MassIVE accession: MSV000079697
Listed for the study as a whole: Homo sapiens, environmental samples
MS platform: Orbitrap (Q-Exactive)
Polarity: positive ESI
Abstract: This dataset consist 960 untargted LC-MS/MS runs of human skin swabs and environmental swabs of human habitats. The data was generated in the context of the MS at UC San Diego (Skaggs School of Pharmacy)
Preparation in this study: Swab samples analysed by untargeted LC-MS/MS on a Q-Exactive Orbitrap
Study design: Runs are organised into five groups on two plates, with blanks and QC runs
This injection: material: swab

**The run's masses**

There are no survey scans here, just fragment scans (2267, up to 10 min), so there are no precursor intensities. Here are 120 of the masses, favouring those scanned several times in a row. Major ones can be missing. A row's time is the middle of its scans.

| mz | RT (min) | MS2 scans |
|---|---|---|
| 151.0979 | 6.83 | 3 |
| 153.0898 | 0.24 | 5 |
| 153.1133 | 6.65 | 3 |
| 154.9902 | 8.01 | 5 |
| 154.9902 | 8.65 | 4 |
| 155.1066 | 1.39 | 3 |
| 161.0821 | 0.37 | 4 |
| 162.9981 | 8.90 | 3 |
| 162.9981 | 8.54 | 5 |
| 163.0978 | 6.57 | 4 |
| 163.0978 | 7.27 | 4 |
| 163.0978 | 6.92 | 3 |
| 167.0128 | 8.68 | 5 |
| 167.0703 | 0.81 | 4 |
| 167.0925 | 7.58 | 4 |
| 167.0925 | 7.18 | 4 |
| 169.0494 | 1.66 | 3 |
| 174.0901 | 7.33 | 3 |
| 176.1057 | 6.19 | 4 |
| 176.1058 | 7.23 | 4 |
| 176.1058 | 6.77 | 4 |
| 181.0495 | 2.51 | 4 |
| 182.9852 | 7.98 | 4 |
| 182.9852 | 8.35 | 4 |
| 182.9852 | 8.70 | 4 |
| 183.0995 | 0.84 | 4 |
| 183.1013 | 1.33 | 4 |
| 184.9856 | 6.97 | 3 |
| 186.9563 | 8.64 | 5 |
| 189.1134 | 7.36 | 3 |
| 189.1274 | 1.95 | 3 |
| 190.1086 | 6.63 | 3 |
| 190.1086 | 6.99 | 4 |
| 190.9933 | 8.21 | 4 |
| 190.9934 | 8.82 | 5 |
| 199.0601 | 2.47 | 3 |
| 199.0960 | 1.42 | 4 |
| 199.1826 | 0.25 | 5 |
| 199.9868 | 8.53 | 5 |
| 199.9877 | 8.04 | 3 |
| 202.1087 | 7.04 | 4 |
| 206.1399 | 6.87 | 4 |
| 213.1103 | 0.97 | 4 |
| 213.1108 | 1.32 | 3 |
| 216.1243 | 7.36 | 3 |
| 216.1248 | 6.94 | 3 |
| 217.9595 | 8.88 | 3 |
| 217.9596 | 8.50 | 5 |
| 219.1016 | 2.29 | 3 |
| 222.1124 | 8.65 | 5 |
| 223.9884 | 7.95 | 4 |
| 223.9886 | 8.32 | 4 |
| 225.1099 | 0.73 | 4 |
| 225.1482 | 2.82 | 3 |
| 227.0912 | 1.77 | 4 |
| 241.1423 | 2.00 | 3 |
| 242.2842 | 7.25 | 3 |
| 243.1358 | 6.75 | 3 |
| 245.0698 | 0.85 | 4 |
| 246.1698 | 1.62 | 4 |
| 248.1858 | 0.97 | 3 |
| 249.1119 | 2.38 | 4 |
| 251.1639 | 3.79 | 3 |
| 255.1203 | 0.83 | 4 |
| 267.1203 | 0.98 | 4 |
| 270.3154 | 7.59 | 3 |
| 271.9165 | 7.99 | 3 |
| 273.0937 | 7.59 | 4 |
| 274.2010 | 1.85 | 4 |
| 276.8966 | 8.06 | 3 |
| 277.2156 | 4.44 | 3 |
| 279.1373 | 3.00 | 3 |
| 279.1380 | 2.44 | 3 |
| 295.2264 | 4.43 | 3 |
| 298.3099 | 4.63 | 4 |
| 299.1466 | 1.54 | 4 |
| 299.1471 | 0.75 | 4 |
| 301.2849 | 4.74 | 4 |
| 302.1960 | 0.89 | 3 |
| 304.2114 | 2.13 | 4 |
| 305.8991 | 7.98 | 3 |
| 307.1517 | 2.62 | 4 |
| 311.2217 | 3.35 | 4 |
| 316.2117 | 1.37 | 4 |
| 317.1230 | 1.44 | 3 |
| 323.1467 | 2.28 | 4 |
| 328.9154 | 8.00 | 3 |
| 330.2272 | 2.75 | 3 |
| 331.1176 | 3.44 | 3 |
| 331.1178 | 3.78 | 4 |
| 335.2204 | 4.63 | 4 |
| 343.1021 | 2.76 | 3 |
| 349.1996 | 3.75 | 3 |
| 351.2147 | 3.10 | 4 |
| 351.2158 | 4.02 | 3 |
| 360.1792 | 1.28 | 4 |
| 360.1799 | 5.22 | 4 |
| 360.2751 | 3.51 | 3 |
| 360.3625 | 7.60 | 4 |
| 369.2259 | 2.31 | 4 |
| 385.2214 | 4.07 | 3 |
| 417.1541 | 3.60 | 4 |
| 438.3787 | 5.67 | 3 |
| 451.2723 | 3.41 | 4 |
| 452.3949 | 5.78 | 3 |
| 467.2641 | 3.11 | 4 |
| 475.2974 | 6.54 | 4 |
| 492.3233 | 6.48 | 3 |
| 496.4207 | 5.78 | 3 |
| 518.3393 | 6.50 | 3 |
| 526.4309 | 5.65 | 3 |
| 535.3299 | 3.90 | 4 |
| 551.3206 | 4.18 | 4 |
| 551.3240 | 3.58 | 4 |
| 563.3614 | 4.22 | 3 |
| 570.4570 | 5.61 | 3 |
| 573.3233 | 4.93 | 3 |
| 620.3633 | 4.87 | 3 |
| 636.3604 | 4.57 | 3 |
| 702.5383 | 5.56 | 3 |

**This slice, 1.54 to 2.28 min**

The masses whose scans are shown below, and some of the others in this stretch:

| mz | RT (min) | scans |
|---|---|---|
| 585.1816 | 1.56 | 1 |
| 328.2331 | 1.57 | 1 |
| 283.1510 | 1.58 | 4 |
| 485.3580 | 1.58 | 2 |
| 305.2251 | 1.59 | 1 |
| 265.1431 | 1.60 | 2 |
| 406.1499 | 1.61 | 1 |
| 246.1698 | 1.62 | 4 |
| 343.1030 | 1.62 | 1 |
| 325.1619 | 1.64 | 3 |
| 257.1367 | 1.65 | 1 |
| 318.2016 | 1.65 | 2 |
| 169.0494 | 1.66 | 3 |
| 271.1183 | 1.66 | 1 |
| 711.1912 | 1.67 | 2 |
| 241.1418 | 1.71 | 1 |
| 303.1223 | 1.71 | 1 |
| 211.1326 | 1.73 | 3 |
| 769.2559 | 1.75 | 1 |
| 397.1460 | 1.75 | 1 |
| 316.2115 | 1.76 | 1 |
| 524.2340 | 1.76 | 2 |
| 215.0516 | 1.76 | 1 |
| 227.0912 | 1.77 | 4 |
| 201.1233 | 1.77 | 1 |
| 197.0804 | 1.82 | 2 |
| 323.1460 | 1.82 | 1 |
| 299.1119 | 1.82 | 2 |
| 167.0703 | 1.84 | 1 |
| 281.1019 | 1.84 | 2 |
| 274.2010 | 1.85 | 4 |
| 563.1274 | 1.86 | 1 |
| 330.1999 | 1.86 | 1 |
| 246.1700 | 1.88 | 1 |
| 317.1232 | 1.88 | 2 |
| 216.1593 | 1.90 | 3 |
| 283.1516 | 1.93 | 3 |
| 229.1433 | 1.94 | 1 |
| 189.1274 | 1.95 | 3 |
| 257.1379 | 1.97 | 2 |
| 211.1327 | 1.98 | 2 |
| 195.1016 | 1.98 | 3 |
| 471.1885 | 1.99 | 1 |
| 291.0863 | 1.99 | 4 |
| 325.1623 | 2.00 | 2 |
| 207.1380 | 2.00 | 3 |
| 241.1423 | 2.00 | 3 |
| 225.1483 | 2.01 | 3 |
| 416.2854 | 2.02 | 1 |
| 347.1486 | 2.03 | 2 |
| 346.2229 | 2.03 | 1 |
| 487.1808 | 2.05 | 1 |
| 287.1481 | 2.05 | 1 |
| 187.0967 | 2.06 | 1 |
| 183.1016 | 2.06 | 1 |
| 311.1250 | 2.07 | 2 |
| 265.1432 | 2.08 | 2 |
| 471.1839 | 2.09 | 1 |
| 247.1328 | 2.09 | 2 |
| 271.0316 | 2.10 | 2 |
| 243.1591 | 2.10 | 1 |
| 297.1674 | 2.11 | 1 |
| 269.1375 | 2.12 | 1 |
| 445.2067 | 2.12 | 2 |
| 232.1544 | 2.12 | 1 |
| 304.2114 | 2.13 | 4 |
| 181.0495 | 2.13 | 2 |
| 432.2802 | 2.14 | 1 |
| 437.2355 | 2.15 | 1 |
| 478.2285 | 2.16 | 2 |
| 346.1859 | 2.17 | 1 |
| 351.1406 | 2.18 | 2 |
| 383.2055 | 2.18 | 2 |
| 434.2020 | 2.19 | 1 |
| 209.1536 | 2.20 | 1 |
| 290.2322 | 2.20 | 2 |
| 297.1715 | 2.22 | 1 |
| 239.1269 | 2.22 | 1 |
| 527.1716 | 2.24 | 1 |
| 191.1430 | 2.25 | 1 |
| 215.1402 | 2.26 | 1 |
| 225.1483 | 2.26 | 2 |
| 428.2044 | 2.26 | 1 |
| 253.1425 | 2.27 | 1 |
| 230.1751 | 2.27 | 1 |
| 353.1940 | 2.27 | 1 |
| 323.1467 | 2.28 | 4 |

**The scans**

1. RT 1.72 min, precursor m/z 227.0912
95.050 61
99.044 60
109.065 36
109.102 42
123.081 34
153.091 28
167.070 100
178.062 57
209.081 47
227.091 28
The ion is C11H15O5+. A better scan would help confirm this. Estimated probability 0.97.
Annotated peaks:
- 227.091 = C11H15O5+ precursor
- 209.081 = C11H13O4+ loss of H2O
- 178.062 = C10H10O3+•
- 167.070 = C9H11O3+ loss of C2H4O2
- 153.091 = C9H13O2+ loss of C2H2O3
- 109.102 = C8H13+
- 109.065 = C7H9O+
- 99.044 = C5H7O2+
- 95.050 = C6H7O+

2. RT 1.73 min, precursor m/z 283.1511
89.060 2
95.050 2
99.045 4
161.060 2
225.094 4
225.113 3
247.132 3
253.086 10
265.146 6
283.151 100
Best ion formula, uncertain: C13H24NaO5+.

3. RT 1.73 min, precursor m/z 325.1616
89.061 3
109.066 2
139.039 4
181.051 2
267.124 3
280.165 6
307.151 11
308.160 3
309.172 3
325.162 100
Likely formula C15H26O6 ([M+Na]+, ion C15H26NaO6+). Estimated probability 0.88.
Annotated peaks:
- 325.162 = C15H26NaO6+ precursor
- 307.151 = C15H24NaO5+ loss of H2O
- 139.039 = C7H7O3+

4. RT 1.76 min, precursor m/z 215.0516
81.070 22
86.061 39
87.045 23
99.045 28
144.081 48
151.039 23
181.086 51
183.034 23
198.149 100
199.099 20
By mass alone: 99.045 C5H7O2+, 87.045 C4H7O2+.

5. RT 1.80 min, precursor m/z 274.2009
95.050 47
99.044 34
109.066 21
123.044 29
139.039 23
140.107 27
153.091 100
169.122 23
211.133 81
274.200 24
Best ion formula, uncertain: C14H28NO4+. Estimated probability 0.69.
Annotated peaks:
- 274.200 = C14H28NO4+ precursor
- 211.133 = C12H19O3+
- 169.122 = C10H17O2+
- 139.039 = C7H7O3+
- 123.044 = C7H7O2+
- 99.044 = C5H7O2+
- 95.050 = C6H7O+

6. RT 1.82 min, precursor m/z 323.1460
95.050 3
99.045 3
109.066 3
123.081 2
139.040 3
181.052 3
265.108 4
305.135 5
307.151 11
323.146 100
Likely formula C15H24O6 ([M+Na]+, ion C15H24NaO6+).

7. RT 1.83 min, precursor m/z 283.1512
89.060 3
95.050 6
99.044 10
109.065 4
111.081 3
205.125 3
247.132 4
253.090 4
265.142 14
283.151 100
Best ion formula, uncertain: C13H24NaO5+. A better scan would help confirm this.

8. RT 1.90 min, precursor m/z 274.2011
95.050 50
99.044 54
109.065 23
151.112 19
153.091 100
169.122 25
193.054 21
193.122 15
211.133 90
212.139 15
Likely formula C14H24O4 ([M+NH4]+, ion C14H28NO4+). Estimated probability 0.83.
Annotated peaks:
- 211.133 = C12H19O3+
- 193.122 = C12H17O2+
- 169.122 = C10H17O2+
- 109.065 = C7H9O+
- 99.044 = C5H7O2+
- 95.050 = C6H7O+

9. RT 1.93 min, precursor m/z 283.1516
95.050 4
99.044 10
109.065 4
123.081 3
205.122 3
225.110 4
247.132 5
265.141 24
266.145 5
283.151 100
Likely formula C13H24O5 ([M+Na]+, ion C13H24NaO5+). A better scan would help confirm this. Estimated probability 0.77.
Annotated peaks:
- 283.151 = C13H24NaO5+ precursor
- 265.141 = C13H22NaO4+ loss of H2O
- 225.110 = C10H18NaO4+ loss of C3H6O
- 205.122 = C13H17O2+
- 109.065 = C7H9O+
- 99.044 = C5H7O2+
- 95.050 = C6H7O+

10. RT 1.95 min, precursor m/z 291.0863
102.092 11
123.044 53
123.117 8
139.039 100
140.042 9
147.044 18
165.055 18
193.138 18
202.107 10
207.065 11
Likely epicatechin, Oc1cc(O)c2c(c1)OC(c1ccc(O)c(O)c1)C(O)C2 (C15H14O6, [M+H]+). Estimated probability 0.81. Likely class: Flavonoids.
Annotated peaks:
- 207.065 = C11H11O4+ loss of C4H4O2
- 165.055 = C9H9O3+
- 147.044 = C9H7O2+
- 139.039 = C7H7O3+
- 123.044 = C7H7O2+
Candidates for C15H14O6 [M+H]+, with the chance of each:
- epicatechin, Oc1cc(O)c2c(c1)OC(c1ccc(O)c(O)c1)C(O)C2 81%
- other 19%

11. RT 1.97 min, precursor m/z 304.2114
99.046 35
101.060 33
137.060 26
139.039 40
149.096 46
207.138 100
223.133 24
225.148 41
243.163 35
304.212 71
Likely formula C15H26O5 ([M+NH4]+, ion C15H30NO5+). A better scan would help confirm this. Estimated probability 0.76.
Annotated peaks:
- 304.212 = C15H30NO5+ precursor
- 225.148 = C13H21O3+
- 223.133 = C13H19O3+
- 207.138 = C13H19O2+
- 139.039 = C7H7O3+
- 137.060 = C8H9O2+
- 101.060 = C5H9O2+

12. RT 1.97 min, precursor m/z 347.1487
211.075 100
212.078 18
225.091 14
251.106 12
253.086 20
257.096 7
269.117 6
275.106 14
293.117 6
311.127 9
[M+H]+ of C19H22O6; a weak lead is Oc1ccc2cc1-c1cc(ccc1O)CC(O)C(O)CC(O)C(O)C2 or something close to it. Estimated probability 0.51.
Annotated peaks:
- 311.127 = C19H19O4+ loss of 2 H2O
- 293.117 = C19H17O3+ loss of 3 H2O
- 275.106 = C19H15O2+
- 269.117 = C17H17O3+ loss of C2H6O3
- 257.096 = C19H13O+
- 253.086 = C16H13O3+
- 251.106 = C17H15O2+
- 225.091 = C15H13O2+
- 211.075 = C14H11O2+
Candidates for C19H22O6 [M+H]+, with the chance of each:
- Oc1ccc2cc1-c1cc(ccc1O)CC(O)C(O)CC(O)C(O)C2 35%
- Oc1ccc2cc1-c1cc(ccc1O)CC(O)C(O)C(O)CC(O)C2 11%
- other 54%

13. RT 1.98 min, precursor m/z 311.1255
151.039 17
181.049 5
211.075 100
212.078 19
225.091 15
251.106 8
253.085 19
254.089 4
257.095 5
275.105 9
Best ion formula, uncertain: C14H19N2O6+. This spectrum alone may not be enough to confirm it. Much of the strong signal is not assigned to this ion.

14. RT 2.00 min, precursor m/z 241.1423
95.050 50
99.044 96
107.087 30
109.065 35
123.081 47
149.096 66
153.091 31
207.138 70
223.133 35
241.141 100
Precursor loses H2O to 223.133. By mass alone: 109.065 C7H9O+, 99.044 C5H7O2+, 95.050 C6H7O+.

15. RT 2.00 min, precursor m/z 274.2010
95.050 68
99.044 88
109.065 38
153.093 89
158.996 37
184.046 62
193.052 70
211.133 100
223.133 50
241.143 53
Likely formula C14H24O4 ([M+NH4]+, ion C14H28NO4+). Much of the strong signal is not assigned to this ion.

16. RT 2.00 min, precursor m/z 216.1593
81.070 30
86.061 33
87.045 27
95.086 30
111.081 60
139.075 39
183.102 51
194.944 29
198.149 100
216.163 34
The ion is C11H22NO3+. A better scan would help confirm this.

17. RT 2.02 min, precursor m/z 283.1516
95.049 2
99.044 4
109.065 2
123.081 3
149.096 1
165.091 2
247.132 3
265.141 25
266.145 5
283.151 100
Likely formula C13H24O5 ([M+Na]+, ion C13H24NaO5+). A better scan would help confirm this. Estimated probability 0.77.
Annotated peaks:
- 283.151 = C13H24NaO5+ precursor
- 265.141 = C13H22NaO4+ loss of H2O
- 165.091 = C10H13O2+
- 109.065 = C7H9O+
- 99.044 = C5H7O2+
- 95.049 = C6H7O+

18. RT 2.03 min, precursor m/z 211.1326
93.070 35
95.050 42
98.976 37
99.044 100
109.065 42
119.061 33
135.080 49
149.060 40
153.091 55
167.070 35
Likely formula C12H18O3 ([M+H]+, ion C12H19O3+). Estimated probability 0.86.
Annotated peaks:
- 167.070 = C9H11O3+ loss of C3H8
- 153.091 = C9H13O2+ loss of C3H6O
- 149.060 = C9H9O2+
- 109.065 = C7H9O+
- 99.044 = C5H7O2+
- 95.050 = C6H7O+
- 93.070 = C7H9+

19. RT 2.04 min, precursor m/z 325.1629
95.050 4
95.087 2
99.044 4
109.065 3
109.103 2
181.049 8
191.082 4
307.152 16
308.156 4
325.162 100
Best ion formula, uncertain: C15H26NaO6+. A better scan would help confirm this.

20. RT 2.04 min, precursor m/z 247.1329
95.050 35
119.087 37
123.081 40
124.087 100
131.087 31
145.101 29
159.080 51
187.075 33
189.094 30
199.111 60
By mass alone: 145.101 C11H13+, 95.050 C6H7O+.

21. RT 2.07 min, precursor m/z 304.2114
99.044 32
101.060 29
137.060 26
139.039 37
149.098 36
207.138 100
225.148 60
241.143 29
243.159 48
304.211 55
Likely formula C15H26O5 ([M+NH4]+, ion C15H30NO5+). A better scan would help confirm this. Estimated probability 0.75.
Annotated peaks:
- 304.211 = C15H30NO5+ precursor
- 243.159 = C13H23O4+ loss of C2H7NO
- 241.143 = C13H21O4+
- 225.148 = C13H21O3+
- 207.138 = C13H19O2+
- 139.039 = C7H7O3+
- 137.060 = C8H9O2+
- 101.060 = C5H9O2+
- 99.044 = C5H7O2+

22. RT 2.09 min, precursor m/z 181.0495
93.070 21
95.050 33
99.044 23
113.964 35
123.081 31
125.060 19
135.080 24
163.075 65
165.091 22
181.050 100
The ion is C9H9O4+. Much of the strong signal is not assigned to this ion.

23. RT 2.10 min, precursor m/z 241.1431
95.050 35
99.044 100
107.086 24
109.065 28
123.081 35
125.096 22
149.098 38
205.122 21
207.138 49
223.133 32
Likely formula C13H20O4 ([M+H]+, ion C13H21O4+). Estimated probability 0.84.
Annotated peaks:
- 223.133 = C13H19O3+ loss of H2O
- 205.122 = C13H17O2+ loss of 2 H2O
- 109.065 = C7H9O+
- 107.086 = C8H11+
- 99.044 = C5H7O2+
- 95.050 = C6H7O+

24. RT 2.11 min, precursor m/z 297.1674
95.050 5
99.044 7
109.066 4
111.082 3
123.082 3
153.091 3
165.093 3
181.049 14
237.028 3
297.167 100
By mass alone: 99.044 C5H7O2+, 95.050 C6H7O+.

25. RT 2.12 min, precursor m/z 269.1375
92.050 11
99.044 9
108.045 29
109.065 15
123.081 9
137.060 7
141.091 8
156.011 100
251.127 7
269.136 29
Best ion formula, uncertain: C14H21O5+. A better scan would help confirm this. Much of the strong signal is not assigned to this ion.

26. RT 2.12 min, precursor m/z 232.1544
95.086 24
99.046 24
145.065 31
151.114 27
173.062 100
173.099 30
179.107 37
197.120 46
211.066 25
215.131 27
The ion is C11H22NO4+. Much of the strong signal is not assigned to this ion.

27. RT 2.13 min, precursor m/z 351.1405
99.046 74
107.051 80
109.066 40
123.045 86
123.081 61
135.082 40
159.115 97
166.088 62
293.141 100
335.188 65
Not annotated.

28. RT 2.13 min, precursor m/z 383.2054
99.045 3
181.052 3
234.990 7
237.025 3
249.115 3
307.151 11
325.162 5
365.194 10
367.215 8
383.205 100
Best ion formula, uncertain: C18H32NaO7+. A better scan would help confirm this.

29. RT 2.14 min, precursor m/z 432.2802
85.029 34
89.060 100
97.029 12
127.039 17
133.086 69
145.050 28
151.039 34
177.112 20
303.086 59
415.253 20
Tentatively Nonaethylene glycol, OCCOCCOCCOCCOCCOCCOCCOCCOCCO (C18H38O10, [M+NH4]+). Estimated probability 0.69. Likely class: Organooxygen compounds.
Annotated peaks:
- 415.253 = C18H39O10+ loss of NH3
- 177.112 = C8H17O4+
- 151.039 = C8H7O3+
- 145.050 = C6H9O4+
- 127.039 = C6H7O3+
- 97.029 = C5H5O2+
- 89.060 = C4H9O2+
- 85.029 = C4H5O2+
Candidates for C18H38O10 [M+NH4]+, with the chance of each:
- Nonaethylene glycol, OCCOCCOCCOCCOCCOCCOCCOCCOCCO 69%
- other 31%

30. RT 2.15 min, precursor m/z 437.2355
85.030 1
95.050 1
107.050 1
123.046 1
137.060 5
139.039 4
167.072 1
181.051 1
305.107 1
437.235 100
Elutes with scan 29, and the two masses fit one molecule, C18H38O10, as [M+NH4]+ there and [M+Na]+ here. Tentatively Nonaethylene glycol, OCCOCCOCCOCCOCCOCCOCCOCCOCCO (C18H38O10, [M+Na]+). Another ion of the same compound would help confirm this. Estimated probability 0.61.
Annotated peaks:
- 437.235 = C18H38NaO10+ precursor
- 139.039 = C7H7O3+
- 137.060 = C8H9O2+
- 107.050 = C7H7O+

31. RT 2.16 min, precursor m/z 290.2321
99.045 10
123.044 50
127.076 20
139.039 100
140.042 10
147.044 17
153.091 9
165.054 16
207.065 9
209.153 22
Best ion formula, uncertain: C15H32NO4+. A better scan would help confirm this.

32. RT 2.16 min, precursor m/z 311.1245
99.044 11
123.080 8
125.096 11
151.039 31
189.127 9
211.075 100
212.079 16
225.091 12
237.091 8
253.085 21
By mass alone: 99.044 C5H7O2+.

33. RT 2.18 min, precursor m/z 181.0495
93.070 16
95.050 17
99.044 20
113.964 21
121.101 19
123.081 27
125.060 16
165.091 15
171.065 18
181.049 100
The ion is C9H9O4+.

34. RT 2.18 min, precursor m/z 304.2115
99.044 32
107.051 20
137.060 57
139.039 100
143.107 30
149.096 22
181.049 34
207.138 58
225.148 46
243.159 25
Likely formula C15H26O5 ([M+NH4]+, ion C15H30NO5+). A better scan would help confirm this. Estimated probability 0.73.
Annotated peaks:
- 243.159 = C13H23O4+ loss of C2H7NO
- 225.148 = C13H21O3+
- 207.138 = C13H19O2+
- 143.107 = C8H15O2+
- 139.039 = C7H7O3+
- 137.060 = C8H9O2+
- 99.044 = C5H7O2+

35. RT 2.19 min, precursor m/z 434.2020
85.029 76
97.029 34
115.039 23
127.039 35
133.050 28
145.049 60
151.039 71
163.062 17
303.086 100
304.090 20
[M+NH4]+ of C19H28O10; a weak lead is OCC1OC(OC2C(O)COC(OCCc3ccccc3)C2O)C(O)C(O)C1O or something close to it. Estimated probability 0.52. Likely class: Organooxygen compounds.
Annotated peaks:
- 303.086 = C16H15O6+
- 163.062 = C9H9NO2+•
- 151.039 = C8H7O3+
- 145.049 = C6H9O4+
- 133.050 = C5H9O4+
- 127.039 = C6H7O3+
- 115.039 = C5H7O3+
- 97.029 = C5H5O2+
- 85.029 = C4H5O2+

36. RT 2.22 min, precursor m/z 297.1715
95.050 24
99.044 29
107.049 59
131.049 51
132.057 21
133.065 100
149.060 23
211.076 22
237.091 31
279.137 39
Ranked ion formulas (unconfirmed): C17H21N4O+ 0.60; C16H26ClN2O+ 0.15. If right, neutral C17H20N4O, [M+H]+. Assuming C17H21N4O+: peaks explained: 133.065 C9H9O+, 131.049 C9H7O+, 107.049 C7H7O+, 95.050 C6H7O+.

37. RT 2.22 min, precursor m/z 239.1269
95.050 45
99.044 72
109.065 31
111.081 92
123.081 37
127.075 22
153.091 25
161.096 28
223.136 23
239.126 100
Ranked ion formulas (unconfirmed): C13H19O4+ 0.70. If right, neutral C13H18O4, [M+H]+. Assuming C13H19O4+: assigned product ions: 161.096 C11H13O+, 153.091 C9H13O2+, 127.075 C7H11O2+, 111.081 C7H11O+, 109.065 C7H9O+, 99.044 C5H7O2+, 95.050 C6H7O+.

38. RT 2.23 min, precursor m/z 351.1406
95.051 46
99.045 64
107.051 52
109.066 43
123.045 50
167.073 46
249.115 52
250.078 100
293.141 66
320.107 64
Unknown.

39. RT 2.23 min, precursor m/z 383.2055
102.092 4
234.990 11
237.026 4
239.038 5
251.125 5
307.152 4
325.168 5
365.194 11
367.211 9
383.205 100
Best ion formula, uncertain: C18H32NaO7+. A better scan would help confirm this.

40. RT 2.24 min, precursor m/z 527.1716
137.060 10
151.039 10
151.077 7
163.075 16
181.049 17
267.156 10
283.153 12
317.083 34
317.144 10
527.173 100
Likely formula C22H32O13 ([M+Na]+, ion C22H32NaO13+). A better scan would help confirm this. Estimated probability 0.89.
Annotated peaks:
- 527.173 = C22H32NaO13+ precursor
- 317.144 = C11H25O10+
- 317.083 = C11H18NaO9+
- 267.156 = C13H24NaO4+
- 181.049 = C9H9O4+
- 163.075 = C10H11O2+
- 151.039 = C8H7O3+
- 137.060 = C8H9O2+
Candidates for C22H32O13 [M+Na]+, with the chance of each:
- COc1cc(C=CCO)cc(OC)c1OC1OC(COC2OCC(O)(CO)C2O)C(O)C(O)C1O 14%
- other 86%

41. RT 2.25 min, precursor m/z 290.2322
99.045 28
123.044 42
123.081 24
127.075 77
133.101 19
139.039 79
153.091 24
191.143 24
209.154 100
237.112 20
Best ion formula, uncertain: C15H32NO4+. A better scan would help confirm this. Estimated probability 0.76.
Annotated peaks:
- 209.154 = C13H21O2+
- 191.143 = C13H19O+
- 153.091 = C9H13O2+
- 127.075 = C7H11O2+
- 123.044 = C7H7O2+
- 99.045 = C5H7O2+

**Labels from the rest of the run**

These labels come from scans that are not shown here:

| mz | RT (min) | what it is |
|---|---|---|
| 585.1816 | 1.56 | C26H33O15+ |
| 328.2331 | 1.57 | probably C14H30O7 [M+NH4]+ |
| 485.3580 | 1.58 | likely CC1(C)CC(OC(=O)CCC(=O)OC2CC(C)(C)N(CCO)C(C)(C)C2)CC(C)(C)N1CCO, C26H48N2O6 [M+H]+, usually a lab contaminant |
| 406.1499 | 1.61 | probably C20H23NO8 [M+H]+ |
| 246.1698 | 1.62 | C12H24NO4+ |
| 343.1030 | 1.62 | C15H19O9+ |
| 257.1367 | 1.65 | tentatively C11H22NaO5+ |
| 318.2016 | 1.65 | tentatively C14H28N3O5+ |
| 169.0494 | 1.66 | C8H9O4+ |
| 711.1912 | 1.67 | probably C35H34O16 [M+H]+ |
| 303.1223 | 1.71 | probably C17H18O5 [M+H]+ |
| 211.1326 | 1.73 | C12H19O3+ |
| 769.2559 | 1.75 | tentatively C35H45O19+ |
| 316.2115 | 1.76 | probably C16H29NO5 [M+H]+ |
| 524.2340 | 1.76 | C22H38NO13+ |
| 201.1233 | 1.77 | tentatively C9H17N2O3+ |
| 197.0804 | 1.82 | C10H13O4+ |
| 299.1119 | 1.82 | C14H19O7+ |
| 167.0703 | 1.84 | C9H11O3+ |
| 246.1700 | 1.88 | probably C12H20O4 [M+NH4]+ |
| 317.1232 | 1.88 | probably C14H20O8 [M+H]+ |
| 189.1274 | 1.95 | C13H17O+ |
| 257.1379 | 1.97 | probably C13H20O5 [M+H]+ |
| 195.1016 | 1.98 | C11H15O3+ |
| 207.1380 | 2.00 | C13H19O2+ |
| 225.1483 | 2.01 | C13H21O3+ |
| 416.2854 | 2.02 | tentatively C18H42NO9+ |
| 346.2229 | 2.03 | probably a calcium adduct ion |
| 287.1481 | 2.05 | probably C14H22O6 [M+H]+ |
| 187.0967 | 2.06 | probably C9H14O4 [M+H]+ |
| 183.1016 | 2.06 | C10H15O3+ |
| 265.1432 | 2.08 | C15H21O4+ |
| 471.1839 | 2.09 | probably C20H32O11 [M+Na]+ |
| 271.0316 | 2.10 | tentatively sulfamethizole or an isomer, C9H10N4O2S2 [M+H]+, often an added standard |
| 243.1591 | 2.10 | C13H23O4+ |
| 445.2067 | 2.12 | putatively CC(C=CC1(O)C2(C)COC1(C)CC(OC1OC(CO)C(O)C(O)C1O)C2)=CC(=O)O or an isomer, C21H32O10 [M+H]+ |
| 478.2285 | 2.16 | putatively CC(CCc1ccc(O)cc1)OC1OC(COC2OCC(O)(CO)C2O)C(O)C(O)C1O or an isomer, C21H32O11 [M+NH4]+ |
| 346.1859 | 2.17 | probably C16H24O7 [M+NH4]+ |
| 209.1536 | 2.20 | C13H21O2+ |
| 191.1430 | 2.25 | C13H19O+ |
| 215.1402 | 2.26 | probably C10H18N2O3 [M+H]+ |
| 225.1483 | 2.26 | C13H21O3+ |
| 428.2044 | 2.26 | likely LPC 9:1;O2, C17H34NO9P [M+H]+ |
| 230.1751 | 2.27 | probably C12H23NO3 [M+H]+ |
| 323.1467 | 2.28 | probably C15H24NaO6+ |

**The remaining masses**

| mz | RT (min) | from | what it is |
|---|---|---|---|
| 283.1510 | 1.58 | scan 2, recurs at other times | tentatively C13H24NaO5+ (perhaps background, or a peak's tail) |
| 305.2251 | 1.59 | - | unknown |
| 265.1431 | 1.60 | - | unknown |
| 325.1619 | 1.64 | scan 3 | probably C15H26O6 [M+Na]+ |
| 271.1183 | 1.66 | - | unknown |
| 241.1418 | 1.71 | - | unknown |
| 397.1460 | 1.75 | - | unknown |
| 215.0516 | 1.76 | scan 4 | unknown |
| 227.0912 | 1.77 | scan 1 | probably C11H15O5+ |
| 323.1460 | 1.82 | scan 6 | probably C15H24O6 [M+Na]+ |
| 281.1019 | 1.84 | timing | probably [M+H-2H2O]+ of the molecule that gives 317.1232 (C14H20O8) |
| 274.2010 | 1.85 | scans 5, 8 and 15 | probably C14H24O4 [M+NH4]+ |
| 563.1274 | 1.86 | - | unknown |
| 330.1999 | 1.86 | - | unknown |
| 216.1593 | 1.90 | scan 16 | probably C11H22NO3+ |
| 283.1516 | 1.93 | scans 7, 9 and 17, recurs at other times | probably C13H24O5 [M+Na]+ (perhaps background, or a peak's tail) |
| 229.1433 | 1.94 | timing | probably [M+H]+ of the molecule that gives 246.1700 (C12H20O4) |
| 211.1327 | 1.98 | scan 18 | probably C12H18O3 [M+H]+ |
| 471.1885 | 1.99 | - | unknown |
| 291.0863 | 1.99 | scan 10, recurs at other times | likely epicatechin, C15H14O6 [M+H]+ (perhaps background, or a peak's tail) |
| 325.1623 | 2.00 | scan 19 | tentatively C15H26NaO6+ |
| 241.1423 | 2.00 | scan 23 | probably C13H20O4 [M+H]+ |
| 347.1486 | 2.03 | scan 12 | tentatively Oc1ccc2cc1-c1cc(ccc1O)CC(O)C(O)CC(O)C(O)C2 or an isomer, C19H22O6 [M+H]+ |
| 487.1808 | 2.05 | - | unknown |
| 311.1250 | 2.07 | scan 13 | tentatively C14H19N2O6+ (the spectrum may be mixed) |
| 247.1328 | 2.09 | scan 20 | unknown |
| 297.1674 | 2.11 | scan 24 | unknown |
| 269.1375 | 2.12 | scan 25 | tentatively C14H21O5+ (the spectrum may be mixed) |
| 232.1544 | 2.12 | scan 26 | probably C11H22NO4+ (the spectrum may be mixed) |
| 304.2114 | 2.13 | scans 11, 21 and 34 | probably C15H26O5 [M+NH4]+ |
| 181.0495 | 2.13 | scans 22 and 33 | probably C9H9O4+ (the spectrum may be mixed) |
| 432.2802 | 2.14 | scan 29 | tentatively Nonaethylene glycol, C18H38O10 [M+NH4]+, usually a lab contaminant |
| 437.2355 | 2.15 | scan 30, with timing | probably [M+Na]+ of the molecule that gives 432.2802 (tentatively Nonaethylene glycol), usually a lab contaminant |
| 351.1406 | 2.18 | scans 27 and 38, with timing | probably [M+Na]+ of the molecule that gives 346.1859 (C16H24O7) |
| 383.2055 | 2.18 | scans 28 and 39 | tentatively C18H32NaO7+ |
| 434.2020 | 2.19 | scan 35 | tentatively OCC1OC(OC2C(O)COC(OCCc3ccccc3)C2O)C(O)C(O)C1O or an isomer, C19H28O10 [M+NH4]+ |
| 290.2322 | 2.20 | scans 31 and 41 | tentatively C15H32NO4+ |
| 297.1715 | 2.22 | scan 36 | unknown |
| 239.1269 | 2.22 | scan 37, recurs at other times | unknown (perhaps background, or a peak's tail) |
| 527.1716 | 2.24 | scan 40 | probably C22H32O13 [M+Na]+ |
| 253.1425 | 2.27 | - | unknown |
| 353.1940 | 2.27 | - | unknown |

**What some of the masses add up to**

- At 1.88 min, 2 masses probably come from one molecule, C12H20O4: 246.1700 [M+NH4]+ and 229.1433 [M+H]+.
- At 1.88 min, 2 masses probably come from one molecule, C14H20O8: 317.1232 [M+H]+ and 281.1019 [M+H-2H2O]+.
- At 2.14 min, 2 masses probably come from one molecule, tentatively Nonaethylene glycol (C18H38O10), usually a lab contaminant: 432.2802 [M+NH4]+ and 437.2355 [M+Na]+.
- At 2.17 min, 2 masses probably come from one molecule, C16H24O7: 346.1859 [M+NH4]+ and 351.1406 [M+Na]+.